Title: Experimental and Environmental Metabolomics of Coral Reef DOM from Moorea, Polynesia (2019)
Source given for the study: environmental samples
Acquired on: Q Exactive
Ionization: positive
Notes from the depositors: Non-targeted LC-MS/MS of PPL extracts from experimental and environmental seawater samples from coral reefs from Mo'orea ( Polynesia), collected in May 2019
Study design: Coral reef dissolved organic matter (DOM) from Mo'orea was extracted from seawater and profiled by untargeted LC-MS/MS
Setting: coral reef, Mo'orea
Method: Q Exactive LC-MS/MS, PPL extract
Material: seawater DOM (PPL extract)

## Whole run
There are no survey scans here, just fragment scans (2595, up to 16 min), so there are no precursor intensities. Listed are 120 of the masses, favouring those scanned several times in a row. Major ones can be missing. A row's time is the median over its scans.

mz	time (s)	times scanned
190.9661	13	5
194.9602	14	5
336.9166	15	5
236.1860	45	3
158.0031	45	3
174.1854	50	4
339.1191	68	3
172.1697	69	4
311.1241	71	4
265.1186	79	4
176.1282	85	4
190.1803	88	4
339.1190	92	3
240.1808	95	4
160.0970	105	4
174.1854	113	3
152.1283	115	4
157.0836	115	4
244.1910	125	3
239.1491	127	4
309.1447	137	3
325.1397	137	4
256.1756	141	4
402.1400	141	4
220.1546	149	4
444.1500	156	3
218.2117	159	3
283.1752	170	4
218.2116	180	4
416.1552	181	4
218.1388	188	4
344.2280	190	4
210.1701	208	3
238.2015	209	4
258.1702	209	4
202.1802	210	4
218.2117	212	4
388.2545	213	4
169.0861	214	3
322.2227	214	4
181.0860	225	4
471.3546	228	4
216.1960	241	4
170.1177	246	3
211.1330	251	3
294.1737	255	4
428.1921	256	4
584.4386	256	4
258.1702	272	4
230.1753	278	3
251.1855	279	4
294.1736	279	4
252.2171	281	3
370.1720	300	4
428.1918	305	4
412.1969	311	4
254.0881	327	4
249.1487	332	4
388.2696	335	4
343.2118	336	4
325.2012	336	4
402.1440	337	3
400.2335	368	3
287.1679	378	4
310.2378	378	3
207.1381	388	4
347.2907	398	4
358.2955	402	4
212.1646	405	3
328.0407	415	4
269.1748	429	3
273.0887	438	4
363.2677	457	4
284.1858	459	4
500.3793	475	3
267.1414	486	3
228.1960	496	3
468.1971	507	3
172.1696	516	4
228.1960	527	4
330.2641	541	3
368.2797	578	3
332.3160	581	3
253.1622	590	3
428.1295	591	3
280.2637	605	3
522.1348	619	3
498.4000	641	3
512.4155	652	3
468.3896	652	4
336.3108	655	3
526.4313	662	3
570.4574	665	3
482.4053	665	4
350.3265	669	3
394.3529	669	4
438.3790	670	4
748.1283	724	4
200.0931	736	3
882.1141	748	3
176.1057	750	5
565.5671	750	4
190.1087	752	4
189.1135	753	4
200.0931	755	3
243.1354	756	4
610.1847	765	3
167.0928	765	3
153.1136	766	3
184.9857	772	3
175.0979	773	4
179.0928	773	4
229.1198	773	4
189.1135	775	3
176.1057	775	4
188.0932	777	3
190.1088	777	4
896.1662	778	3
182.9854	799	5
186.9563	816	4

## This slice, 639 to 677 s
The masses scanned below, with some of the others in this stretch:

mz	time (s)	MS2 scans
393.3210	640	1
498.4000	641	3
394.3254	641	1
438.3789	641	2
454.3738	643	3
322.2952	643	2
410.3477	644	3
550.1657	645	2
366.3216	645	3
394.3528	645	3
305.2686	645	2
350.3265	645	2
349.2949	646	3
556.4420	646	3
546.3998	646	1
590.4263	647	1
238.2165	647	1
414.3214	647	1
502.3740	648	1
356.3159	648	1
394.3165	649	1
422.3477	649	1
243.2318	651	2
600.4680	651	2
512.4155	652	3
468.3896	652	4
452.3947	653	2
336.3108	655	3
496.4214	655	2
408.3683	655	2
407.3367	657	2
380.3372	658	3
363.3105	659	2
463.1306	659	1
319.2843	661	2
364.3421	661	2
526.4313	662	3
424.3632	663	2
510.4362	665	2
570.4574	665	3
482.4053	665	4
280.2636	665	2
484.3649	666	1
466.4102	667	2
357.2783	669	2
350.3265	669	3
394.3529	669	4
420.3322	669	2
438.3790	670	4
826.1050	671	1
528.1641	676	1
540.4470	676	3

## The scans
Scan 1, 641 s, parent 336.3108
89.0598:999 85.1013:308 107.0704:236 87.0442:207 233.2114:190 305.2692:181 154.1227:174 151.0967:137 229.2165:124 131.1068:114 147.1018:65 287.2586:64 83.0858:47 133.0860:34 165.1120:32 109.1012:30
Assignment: Ion C18H42NO4+, likely [M+NH4]+ of C18H38O4; structure open.
Peak formulas, by exact mass:
- 83.0858 C6H11+
- 85.1013 C6H13+
- 87.0442 C4H7O2+
- 107.0704 C4H11O3+
- 131.1068 C7H15O2+
- 147.1018 C7H15O3+
- 151.0967 C6H15O4+
- 154.1227 C9H16NO+
- 233.2114 C13H29O3+
- 287.2586 C17H35O3+
- 305.2692 C17H37O4+ loss of CH5N

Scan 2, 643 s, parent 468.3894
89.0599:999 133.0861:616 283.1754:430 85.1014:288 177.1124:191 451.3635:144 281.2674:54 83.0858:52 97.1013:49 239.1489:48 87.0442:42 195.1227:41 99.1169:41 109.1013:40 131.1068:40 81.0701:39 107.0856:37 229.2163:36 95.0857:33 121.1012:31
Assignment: Ion C24H54NO7+, likely [M+NH4]+ of C24H50O7; structure open. Likely class: Organooxygen compounds.
Ranked candidates for C24H50O7 [M+NH4]+:
- Hexaethylene glycol monododecyl ether, CCCCCCCCCCCCOCCOCCOCCOCCOCCOCCO (0.38)
- CCCCCCCCCCC(C)OCCOCCOCCOCCOCCOCCO (in silico) (0.05)
- none of these (0.57)
Peak formulas, by exact mass:
- 83.0858 C6H11+
- 85.1014 C6H13+
- 87.0442 C4H7O2+
- 97.1013 C7H13+
- 99.1169 C7H15+
- 195.1227 C8H19O5+
- 239.1489 C10H23O6+
- 283.1754 C12H27O7+
- 451.3635 C24H51O7+ loss of NH3

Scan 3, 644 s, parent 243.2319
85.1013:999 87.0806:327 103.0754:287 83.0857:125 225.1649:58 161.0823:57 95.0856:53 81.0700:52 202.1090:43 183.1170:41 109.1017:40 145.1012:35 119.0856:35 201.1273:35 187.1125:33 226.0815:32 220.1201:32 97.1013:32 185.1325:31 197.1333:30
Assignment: Ion C15H31O2+, likely [M+H]+ of C15H30O2; structure open.
Peak formulas, by exact mass:
- 81.0700 C6H9+
- 83.0857 C6H11+
- 85.1013 C6H13+
- 87.0806 C5H11O+
- 95.0856 C7H11+
- 103.0754 C5H11O2+

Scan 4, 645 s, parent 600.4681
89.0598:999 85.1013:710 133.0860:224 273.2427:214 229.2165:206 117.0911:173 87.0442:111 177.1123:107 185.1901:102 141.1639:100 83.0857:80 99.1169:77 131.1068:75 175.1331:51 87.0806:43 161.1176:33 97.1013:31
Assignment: [M+NH4]+ of C30H62O10; probably Polidocanol, CCCCCCCCCCCCOCCOCCOCCOCCOCCOCCOCCOCCOCCO or a near isomer.
Peak formulas, by exact mass:
- 83.0857 C6H11+
- 85.1013 C6H13+
- 87.0442 C4H7O2+
- 87.0806 C5H11O+
- 89.0598 C4H9O2+
- 99.1169 C7H15+
- 117.0911 C6H13O2+
- 131.1068 C7H15O2+
- 133.0860 C6H13O3+
- 141.1639 C10H21+
- 175.1331 C9H19O3+
- 177.1123 C8H17O4+
- 185.1901 C12H25O+
- 229.2165 C14H29O2+
- 273.2427 C16H33O3+

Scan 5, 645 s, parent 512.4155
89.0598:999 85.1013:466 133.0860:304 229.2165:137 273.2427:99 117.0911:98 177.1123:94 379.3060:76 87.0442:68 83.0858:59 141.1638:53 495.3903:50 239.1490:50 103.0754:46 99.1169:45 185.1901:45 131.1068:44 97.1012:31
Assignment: Tentatively Dodecylheptaglycol, CCCCCCCCCCCCOCCOCCOCCOCCOCCOCCOCCO or a related isomer (C26H54O8, [M+NH4]+). Likely class: Organooxygen compounds.
Peak formulas, by exact mass:
- 83.0858 C6H11+
- 85.1013 C6H13+
- 87.0442 C4H7O2+
- 89.0598 C4H9O2+
- 99.1169 C7H15+
- 103.0754 C5H11O2+
- 117.0911 C6H13O2+
- 131.1068 C7H15O2+
- 133.0860 C6H13O3+
- 141.1638 C10H21+
- 177.1123 C8H17O4+
- 185.1901 C12H25O+
- 229.2165 C14H29O2+
- 239.1490 C10H23O6+
- 273.2427 C16H33O3+
- 379.3060 C20H43O6+
- 495.3903 C26H55O8+ loss of NH3

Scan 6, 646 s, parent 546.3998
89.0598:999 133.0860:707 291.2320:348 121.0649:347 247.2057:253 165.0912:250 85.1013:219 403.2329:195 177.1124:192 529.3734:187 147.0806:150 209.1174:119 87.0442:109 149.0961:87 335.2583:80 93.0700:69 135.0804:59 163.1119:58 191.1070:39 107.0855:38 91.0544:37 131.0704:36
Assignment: Tentatively CCCCCCCCCc1ccc(OCCOCCOCCOCCOCCOCCOCCO)cc1 or a related isomer (C29H52O8, [M+NH4]+). Likely class: Benzene and substituted derivatives.
Ranked candidates for C29H52O8 [M+NH4]+:
- CCCCCCCCCc1ccc(OCCOCCOCCOCCOCCOCCOCCO)cc1 (0.22)
- CCCCCCC(C)(C)c1ccc(OCCOCCOCCOCCOCCOCCOCCO)cc1 (0.18)
- none of these (0.60)
Peak formulas, by exact mass:
- 85.1013 C6H13+
- 87.0442 C4H7O2+
- 93.0700 C7H9+
- 121.0649 C8H9O+
- 135.0804 C9H11O+
- 147.0806 C10H11O+
- 149.0961 C10H13O+
- 163.1119 C11H15O+
- 165.0912 C10H13O2+
- 209.1174 C12H17O3+
- 247.2057 C17H27O+
- 291.2320 C19H31O2+
- 403.2329 C20H35O8+
- 529.3734 C29H53O8+ loss of NH3

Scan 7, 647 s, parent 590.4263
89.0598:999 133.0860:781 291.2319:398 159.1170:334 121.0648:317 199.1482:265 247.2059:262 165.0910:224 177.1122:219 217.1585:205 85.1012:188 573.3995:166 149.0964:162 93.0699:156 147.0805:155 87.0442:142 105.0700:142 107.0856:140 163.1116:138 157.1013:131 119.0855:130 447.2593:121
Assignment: Tentatively CCCCCCCCCc1ccc(OCCOCCOCCOCCOCCOCCOCCOCCO)cc1 or a related isomer (C31H56O9, [M+NH4]+). Likely class: Phenol ethers.
Ranked candidates for C31H56O9 [M+NH4]+:
- CCCCCCCCCc1ccc(OCCOCCOCCOCCOCCOCCOCCOCCO)cc1 (0.30)
- CCCCCCC(C)(C)c1ccc(OCCOCCOCCOCCOCCOCCOCCOCCO)cc1 (0.20)
- none of these (0.50)
Peak formulas, by exact mass:
- 85.1012 C6H13+
- 87.0442 C4H7O2+
- 93.0699 C7H9+
- 105.0700 C8H9+
- 107.0856 C8H11+
- 119.0855 C9H11+
- 121.0648 C8H9O+
- 147.0805 C10H11O+
- 149.0964 C10H13O+
- 157.1013 C12H13+
- 159.1170 C12H15+
- 163.1116 C11H15O+
- 165.0910 C10H13O2+
- 199.1482 C15H19+
- 217.1585 C15H21O+
- 247.2059 C17H27O+
- 291.2319 C19H31O2+
- 447.2593 C22H39O9+
- 573.3995 C31H57O9+ loss of NH3

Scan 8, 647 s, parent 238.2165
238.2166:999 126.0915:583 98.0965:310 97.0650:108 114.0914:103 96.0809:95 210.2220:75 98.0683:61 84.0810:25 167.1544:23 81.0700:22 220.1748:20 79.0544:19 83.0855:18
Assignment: The ion is C15H28NO+.
Peak formulas, by exact mass:
- 84.0810 C5H10N+
- 96.0809 C6H10N+
- 97.0650 C6H9O+
- 98.0965 C6H12N+
- 114.0914 C6H12NO+
- 126.0915 C7H12NO+
- 210.2220 C14H28N+ loss of CO
- 238.2166 precursor

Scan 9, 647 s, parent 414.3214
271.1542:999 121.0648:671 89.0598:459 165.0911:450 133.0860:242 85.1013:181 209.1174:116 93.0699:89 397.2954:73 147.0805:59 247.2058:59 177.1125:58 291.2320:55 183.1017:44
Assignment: Ion C23H44NO5+, likely [M+NH4]+ of C23H40O5; structure open.
Peak formulas, by exact mass:
- 85.1013 C6H13+
- 93.0699 C7H9+
- 121.0648 C8H9O+
- 147.0805 C10H11O+
- 165.0911 C10H13O2+
- 183.1017 C10H15O3+
- 209.1174 C12H17O3+
- 271.1542 C14H23O5+
- 397.2954 C23H41O5+ loss of NH3

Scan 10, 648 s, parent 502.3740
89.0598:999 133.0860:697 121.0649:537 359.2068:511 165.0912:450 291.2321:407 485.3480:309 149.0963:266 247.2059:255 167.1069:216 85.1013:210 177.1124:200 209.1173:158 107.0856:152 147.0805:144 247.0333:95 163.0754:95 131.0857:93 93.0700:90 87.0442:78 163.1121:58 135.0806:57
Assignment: Ion C27H52NO7+, likely [M+NH4]+ of C27H48O7; structure open. Likely class: Benzene and substituted derivatives.
Ranked candidates for C27H48O7 [M+NH4]+:
- CCCCCCC(C)(C)c1ccc(OCCOCCOCCOCCOCCOCCO)cc1 (0.21)
- CCCCCCCCCc1ccc(OCCOCCOCCOCCOCCOCCO)cc1 (0.14)
- none of these (0.65)
Peak formulas, by exact mass:
- 85.1013 C6H13+
- 87.0442 C4H7O2+
- 93.0700 C7H9+
- 107.0856 C8H11+
- 121.0649 C8H9O+
- 131.0857 C10H11+
- 135.0806 C9H11O+
- 147.0805 C10H11O+
- 149.0963 C10H13O+
- 163.0754 C10H11O2+
- 163.1121 C11H15O+
- 165.0912 C10H13O2+
- 167.1069 C10H15O2+
- 209.1173 C12H17O3+
- 247.2059 C17H27O+
- 359.2068 C18H31O7+
- 485.3480 C27H49O7+ loss of NH3

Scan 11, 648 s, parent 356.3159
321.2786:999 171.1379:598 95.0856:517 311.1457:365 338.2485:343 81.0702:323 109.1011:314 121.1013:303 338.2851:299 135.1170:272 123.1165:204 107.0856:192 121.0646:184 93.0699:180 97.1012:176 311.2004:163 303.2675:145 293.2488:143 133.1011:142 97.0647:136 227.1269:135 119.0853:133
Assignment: Ion C21H42NO3+, likely [M+NH4]+ of C21H38O3; structure open.
Peak formulas, by exact mass:
- 81.0702 C6H9+
- 93.0699 C7H9+
- 95.0856 C7H11+
- 97.0647 C6H9O+
- 97.1012 C7H13+
- 107.0856 C8H11+
- 109.1011 C8H13+
- 119.0853 C9H11+
- 121.0646 C8H9O+
- 121.1013 C9H13+
- 123.1165 C9H15+
- 133.1011 C10H13+
- 135.1170 C10H15+
- 171.1379 C10H19O2+
- 321.2786 C21H37O2+ loss of H2O + NH3

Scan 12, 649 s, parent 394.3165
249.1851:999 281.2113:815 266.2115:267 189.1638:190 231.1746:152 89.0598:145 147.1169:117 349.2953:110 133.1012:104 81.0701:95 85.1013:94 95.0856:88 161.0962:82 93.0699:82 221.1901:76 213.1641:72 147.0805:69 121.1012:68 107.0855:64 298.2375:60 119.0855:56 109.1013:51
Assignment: Ion C20H44NO6+, likely [M+NH4]+ of C20H40O6; structure open. Likely class: Fatty Acyls. A better scan would help confirm this.
Ranked candidates for C20H40O6 [M+NH4]+:
- 2-[2-[2-(2-hydroxyethoxy)ethoxy]ethoxy]ethyl dodecanoate, CCCCCCCCCCCC(=O)OCCOCCOCCOCCO (0.22)
- none of these (0.78)
Peak formulas, by exact mass:
- 81.0701 C6H9+
- 85.1013 C6H13+
- 89.0598 C4H9O2+
- 93.0699 C7H9+
- 95.0856 C7H11+
- 107.0855 C8H11+
- 109.1013 C8H13+
- 119.0855 C9H11+
- 121.1012 C9H13+
- 133.1012 C10H13+
- 147.0805 C10H11O+
- 147.1169 C11H15+
- 161.0962 C11H13O+
- 189.1638 C14H21+
- 213.1641 C16H21+
- 281.2113 C17H29O3+
- 298.2375 C17H32NO3+
- 349.2953 C19H41O5+ loss of CH3NO

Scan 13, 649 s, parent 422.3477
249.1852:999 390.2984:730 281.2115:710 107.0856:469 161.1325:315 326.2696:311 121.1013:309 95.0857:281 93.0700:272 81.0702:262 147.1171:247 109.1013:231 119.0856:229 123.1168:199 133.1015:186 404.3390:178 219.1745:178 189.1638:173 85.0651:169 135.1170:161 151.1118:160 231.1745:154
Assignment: Ion formula probably C22H48NO6+. A better scan would help confirm this.
Peak formulas, by exact mass:
- 81.0702 C6H9+
- 85.0651 C5H9O+
- 93.0700 C7H9+
- 95.0857 C7H11+
- 107.0856 C8H11+
- 109.1013 C8H13+
- 119.0856 C9H11+
- 121.1013 C9H13+
- 123.1168 C9H15+
- 133.1015 C10H13+
- 135.1170 C10H15+
- 147.1171 C11H15+
- 151.1118 C10H15O+
- 161.1325 C12H17+
- 189.1638 C14H21+
- 219.1745 C15H23O+
- 231.1745 C16H23O+
- 326.2696 C19H36NO3+

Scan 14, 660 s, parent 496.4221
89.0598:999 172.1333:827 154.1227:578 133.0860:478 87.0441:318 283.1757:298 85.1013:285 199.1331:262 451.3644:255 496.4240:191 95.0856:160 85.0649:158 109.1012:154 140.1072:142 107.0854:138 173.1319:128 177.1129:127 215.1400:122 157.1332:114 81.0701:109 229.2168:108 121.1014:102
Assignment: The ion is C26H58NO7+. A better scan would help confirm this.
Peak formulas, by exact mass:
- 81.0701 C6H9+
- 85.0649 C5H9O+
- 85.1013 C6H13+
- 87.0441 C4H7O2+
- 95.0856 C7H11+
- 107.0854 C8H11+
- 109.1012 C8H13+
- 121.1014 C9H13+
- 154.1227 C9H16NO+
- 172.1333 C9H18NO2+
- 173.1319 C13H17+
- 199.1331 C11H19O3+
- 229.2168 C14H29O2+
- 283.1757 C12H27O7+
- 451.3644 C24H51O7+ loss of C2H7N
- 496.4240 precursor

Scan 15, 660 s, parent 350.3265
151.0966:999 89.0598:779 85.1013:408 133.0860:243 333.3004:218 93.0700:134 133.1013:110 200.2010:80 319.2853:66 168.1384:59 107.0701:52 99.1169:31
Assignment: Tentatively 2-[2-(2-tridecoxyethoxy)ethoxy]ethanol, CCCCCCCCCCCCCOCCOCCOCCO or a related isomer (C19H40O4, [M+NH4]+).
Peak formulas, by exact mass:
- 85.1013 C6H13+
- 93.0700 C7H9+
- 107.0701 C4H11O3+
- 133.1013 C10H13+
- 151.0966 C6H15O4+
- 168.1384 C10H18NO+
- 319.2853 C18H39O4+ loss of CH5N
- 333.3004 C19H41O4+ loss of NH3

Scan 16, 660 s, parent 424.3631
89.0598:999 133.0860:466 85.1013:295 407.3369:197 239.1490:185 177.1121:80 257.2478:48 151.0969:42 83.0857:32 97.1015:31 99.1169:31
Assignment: [M+NH4]+ of C22H46O6; probably Laureth-5, CCCCCCCCCCCCOCCOCCOCCOCCOCCO or a near isomer. Likely class: Organooxygen compounds.
Peak formulas, by exact mass:
- 85.1013 C6H13+
- 151.0969 C6H15O4+
- 239.1490 C10H23O6+
- 407.3369 C22H47O6+ loss of NH3

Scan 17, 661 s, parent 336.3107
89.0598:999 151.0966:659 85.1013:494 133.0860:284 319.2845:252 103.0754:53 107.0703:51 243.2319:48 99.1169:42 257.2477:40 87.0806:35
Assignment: [M+NH4]+ of C18H38O4; probably Triethylene Glycol Monododecyl Ether, CCCCCCCCCCCCOCCOCCOCCO or a near isomer.
Peak formulas, by exact mass:
- 85.1013 C6H13+
- 99.1169 C7H15+
- 103.0754 C5H11O2+
- 107.0703 C4H11O3+
- 151.0966 C6H15O4+
- 243.2319 C15H31O2+
- 257.2477 C16H33O2+
- 319.2845 C18H39O4+ loss of NH3

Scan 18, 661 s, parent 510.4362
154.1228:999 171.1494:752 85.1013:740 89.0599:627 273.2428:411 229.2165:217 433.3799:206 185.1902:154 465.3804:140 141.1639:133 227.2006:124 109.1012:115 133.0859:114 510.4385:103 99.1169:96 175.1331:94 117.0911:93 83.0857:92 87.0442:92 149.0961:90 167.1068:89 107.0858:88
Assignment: The ion is C27H60NO7+. Likely class: Organooxygen compounds. A better scan would help confirm this.
Peak formulas, by exact mass:
- 83.0857 C6H11+
- 85.1013 C6H13+
- 87.0442 C4H7O2+
- 99.1169 C7H15+
- 107.0858 C8H11+
- 109.1012 C8H13+
- 117.0911 C6H13O2+
- 141.1639 C10H21+
- 149.0961 C10H13O+
- 154.1228 C9H16NO+
- 167.1068 C10H15O2+
- 175.1331 C9H19O3+
- 185.1902 C12H25O+
- 227.2006 C14H27O2+
- 229.2165 C14H29O2+
- 273.2428 C16H33O3+
- 510.4385 precursor

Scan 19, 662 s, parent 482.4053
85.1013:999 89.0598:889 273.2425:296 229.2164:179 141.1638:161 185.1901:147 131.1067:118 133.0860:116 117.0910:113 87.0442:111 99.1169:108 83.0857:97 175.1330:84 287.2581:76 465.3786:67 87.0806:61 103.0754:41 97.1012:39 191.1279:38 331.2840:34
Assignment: Tentatively CCCCCCCCCCCCCOCCOCCOCCOCCOCCOCCO or a related isomer (C25H52O7, [M+NH4]+).
Peak formulas, by exact mass:
- 83.0857 C6H11+
- 85.1013 C6H13+
- 87.0442 C4H7O2+
- 87.0806 C5H11O+
- 99.1169 C7H15+
- 103.0754 C5H11O2+
- 117.0910 C6H13O2+
- 131.1067 C7H15O2+
- 141.1638 C10H21+
- 175.1330 C9H19O3+
- 185.1901 C12H25O+
- 229.2164 C14H29O2+
- 465.3786 C25H53O7+ loss of NH3

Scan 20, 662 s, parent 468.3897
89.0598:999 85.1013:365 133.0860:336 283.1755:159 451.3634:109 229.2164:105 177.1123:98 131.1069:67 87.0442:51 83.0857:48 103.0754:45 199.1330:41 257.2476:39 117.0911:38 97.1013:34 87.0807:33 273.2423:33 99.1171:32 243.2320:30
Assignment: Ion C24H54NO7+, likely [M+NH4]+ of C24H50O7; structure open. Likely class: Organooxygen compounds.
Ranked candidates for C24H50O7 [M+NH4]+:
- Hexaethylene glycol monododecyl ether, CCCCCCCCCCCCOCCOCCOCCOCCOCCOCCO (0.38)
- CCCCCCCCCCC(C)OCCOCCOCCOCCOCCOCCO (in silico) (0.05)
- none of these (0.57)
Peak formulas, by exact mass:
- 83.0857 C6H11+
- 85.1013 C6H13+
- 87.0442 C4H7O2+
- 103.0754 C5H11O2+
- 131.1069 C7H15O2+
- 199.1330 C11H19O3+
- 229.2164 C14H29O2+
- 283.1755 C12H27O7+
- 451.3634 C24H51O7+ loss of NH3

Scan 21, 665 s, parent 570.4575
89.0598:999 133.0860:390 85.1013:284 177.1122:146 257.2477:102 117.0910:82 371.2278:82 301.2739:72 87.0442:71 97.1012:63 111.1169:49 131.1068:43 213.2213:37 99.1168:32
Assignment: Ion C29H64NO9+, likely [M+NH4]+ of C29H60O9; structure open. Likely class: Organooxygen compounds.
Ranked candidates for C29H60O9 [M+NH4]+:
- CCCCCCCCCCCCCOCCOCCOCCOCCOCCOCCOCCOCCO (0.24)
- CCCCCCCCCCCCOCCOCCOCCOCCOCCOCCOCCOCCOC (0.04)
- CC(C)CCCCCCCCCCOCCOCCOCCOCCOCCOCCOCCOCCO (0.03)
- none of these (0.69)
Peak formulas, by exact mass:
- 85.1013 C6H13+
- 87.0442 C4H7O2+
- 89.0598 C4H9O2+
- 97.1012 C7H13+
- 111.1169 C8H15+
- 117.0910 C6H13O2+
- 131.1068 C7H15O2+
- 133.0860 C6H13O3+
- 177.1122 C8H17O4+
- 257.2477 C16H33O2+
- 301.2739 C18H37O3+
- 371.2278 C16H35O9+

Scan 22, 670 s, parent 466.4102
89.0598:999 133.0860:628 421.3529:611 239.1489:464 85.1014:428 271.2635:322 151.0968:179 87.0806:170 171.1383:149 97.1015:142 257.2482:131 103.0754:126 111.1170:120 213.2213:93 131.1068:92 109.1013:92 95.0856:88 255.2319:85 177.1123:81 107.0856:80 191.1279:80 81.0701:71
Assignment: Tentatively CCCCCCCCCCCCCCCOCCOCCOCCOCCOCCO or a related isomer (C25H52O6, [M+NH4]+). Likely class: Organooxygen compounds.
Ranked candidates for C25H52O6 [M+NH4]+:
- CCCCCCCCCCCCCCCOCCOCCOCCOCCOCCO (0.44)
- none of these (0.56)
Peak formulas, by exact mass:
- 81.0701 C6H9+
- 85.1014 C6H13+
- 87.0806 C5H11O+
- 95.0856 C7H11+
- 97.1015 C7H13+
- 103.0754 C5H11O2+
- 107.0856 C8H11+
- 109.1013 C8H13+
- 111.1170 C8H15+
- 131.1068 C7H15O2+
- 151.0968 C6H15O4+
- 171.1383 C10H19O2+
- 191.1279 C9H19O4+
- 213.2213 C14H29O+
- 239.1489 C10H23O6+
- 255.2319 C16H31O2+
- 421.3529 C23H49O6+ loss of C2H7N

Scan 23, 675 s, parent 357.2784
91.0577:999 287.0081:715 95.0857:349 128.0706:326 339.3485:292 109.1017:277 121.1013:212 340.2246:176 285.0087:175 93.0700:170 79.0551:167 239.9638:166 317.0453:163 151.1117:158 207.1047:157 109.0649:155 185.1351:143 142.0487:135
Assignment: The ion is C24H37O2+. A better scan would help confirm this.

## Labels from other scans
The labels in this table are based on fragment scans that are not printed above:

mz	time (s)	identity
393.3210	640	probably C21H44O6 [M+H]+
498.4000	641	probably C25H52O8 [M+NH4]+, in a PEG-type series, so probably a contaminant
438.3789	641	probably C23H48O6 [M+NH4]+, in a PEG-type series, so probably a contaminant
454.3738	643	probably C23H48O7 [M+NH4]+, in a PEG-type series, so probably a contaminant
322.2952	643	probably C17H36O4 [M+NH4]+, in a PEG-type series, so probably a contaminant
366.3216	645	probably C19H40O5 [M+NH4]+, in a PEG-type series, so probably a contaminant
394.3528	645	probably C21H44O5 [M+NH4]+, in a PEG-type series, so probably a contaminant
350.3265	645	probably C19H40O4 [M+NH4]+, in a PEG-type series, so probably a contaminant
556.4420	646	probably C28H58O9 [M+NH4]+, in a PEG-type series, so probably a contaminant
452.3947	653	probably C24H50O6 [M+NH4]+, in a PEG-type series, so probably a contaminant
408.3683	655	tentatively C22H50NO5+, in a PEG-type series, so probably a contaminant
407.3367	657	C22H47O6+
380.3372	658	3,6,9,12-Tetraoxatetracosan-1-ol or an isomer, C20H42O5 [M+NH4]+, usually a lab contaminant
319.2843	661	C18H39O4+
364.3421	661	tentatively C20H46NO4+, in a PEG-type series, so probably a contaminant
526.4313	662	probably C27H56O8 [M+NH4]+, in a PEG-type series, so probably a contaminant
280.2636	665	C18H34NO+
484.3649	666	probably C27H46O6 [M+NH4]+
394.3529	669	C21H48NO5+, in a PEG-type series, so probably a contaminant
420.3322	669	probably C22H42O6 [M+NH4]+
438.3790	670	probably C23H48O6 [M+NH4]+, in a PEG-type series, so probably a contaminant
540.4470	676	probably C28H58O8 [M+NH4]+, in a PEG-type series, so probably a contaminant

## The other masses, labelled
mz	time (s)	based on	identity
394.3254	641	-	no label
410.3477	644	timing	probably [M+NH4]+ of the molecule that gives 393.3210 (C21H44O6)
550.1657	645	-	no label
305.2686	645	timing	probably [M+H]+ of the molecule that gives 322.2952 (C17H36O4), in a PEG-type series, so probably a contaminant
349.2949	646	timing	probably [M+H]+ of the molecule that gives 366.3216 (C19H40O5), in a PEG-type series, so probably a contaminant
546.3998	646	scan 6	tentatively CCCCCCCCCc1ccc(OCCOCCOCCOCCOCCOCCOCCO)cc1 or an isomer, C29H52O8 [M+NH4]+, usually a lab contaminant
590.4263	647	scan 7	tentatively CCCCCCCCCc1ccc(OCCOCCOCCOCCOCCOCCOCCOCCO)cc1 or an isomer, C31H56O9 [M+NH4]+, usually a lab contaminant
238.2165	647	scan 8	C15H28NO+
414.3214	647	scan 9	probably C23H40O5 [M+NH4]+
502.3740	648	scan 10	probably C27H48O7 [M+NH4]+
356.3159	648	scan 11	probably C21H38O3 [M+NH4]+
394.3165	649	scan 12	probably C20H40O6 [M+NH4]+
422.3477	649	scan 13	tentatively C22H48NO6+
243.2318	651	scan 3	probably C15H30O2 [M+H]+
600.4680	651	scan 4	likely Polidocanol or an isomer, C30H62O10 [M+NH4]+, usually a lab contaminant
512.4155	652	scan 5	tentatively Dodecylheptaglycol or an isomer, C26H54O8 [M+NH4]+, usually a lab contaminant
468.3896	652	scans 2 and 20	probably C24H50O7 [M+NH4]+, in a PEG-type series, so probably a contaminant
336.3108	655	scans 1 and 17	likely Triethylene Glycol Monododecyl Ether or an isomer, C18H38O4 [M+NH4]+, usually a lab contaminant
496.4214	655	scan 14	probably C26H58NO7+, in a PEG-type series, so probably a contaminant
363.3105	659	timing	probably [M+H]+ of the molecule that gives 380.3372 (3,6,9,12-Tetraoxatetracosan-1-ol or an isomer), usually a lab contaminant
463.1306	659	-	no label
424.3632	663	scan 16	likely Laureth-5 or an isomer, C22H46O6 [M+NH4]+, usually a lab contaminant
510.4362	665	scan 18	probably C27H60NO7+, in a PEG-type series, so probably a contaminant
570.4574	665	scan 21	probably C29H60O9 [M+NH4]+, in a PEG-type series, so probably a contaminant
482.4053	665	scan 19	tentatively CCCCCCCCCCCCCOCCOCCOCCOCCOCCOCCO or an isomer, C25H52O7 [M+NH4]+, usually a lab contaminant
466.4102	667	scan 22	tentatively CCCCCCCCCCCCCCCOCCOCCOCCOCCOCCO or an isomer, C25H52O6 [M+NH4]+, usually a lab contaminant
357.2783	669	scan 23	probably C24H37O2+
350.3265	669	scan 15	tentatively 2-[2-(2-tridecoxyethoxy)ethoxy]ethanol or an isomer, C19H40O4 [M+NH4]+, usually a lab contaminant
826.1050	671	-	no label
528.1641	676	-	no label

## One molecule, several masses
- At 640 s, 2 masses probably come from one molecule, C21H44O6: 393.3210 [M+H]+ and 410.3477 [M+NH4]+.
- At 643 s, 2 masses probably come from one molecule, C17H36O4, in a PEG-type series, so probably a contaminant: 322.2952 [M+NH4]+ and 305.2686 [M+H]+.
- At 645 s, 2 masses probably come from one molecule, C19H40O5, in a PEG-type series, so probably a contaminant: 366.3216 [M+NH4]+ and 349.2949 [M+H]+.
- At 658 s, 2 masses probably come from one molecule, 3,6,9,12-Tetraoxatetracosan-1-ol or an isomer (C20H42O5), usually a lab contaminant: 380.3372 [M+NH4]+ and 363.3105 [M+H]+.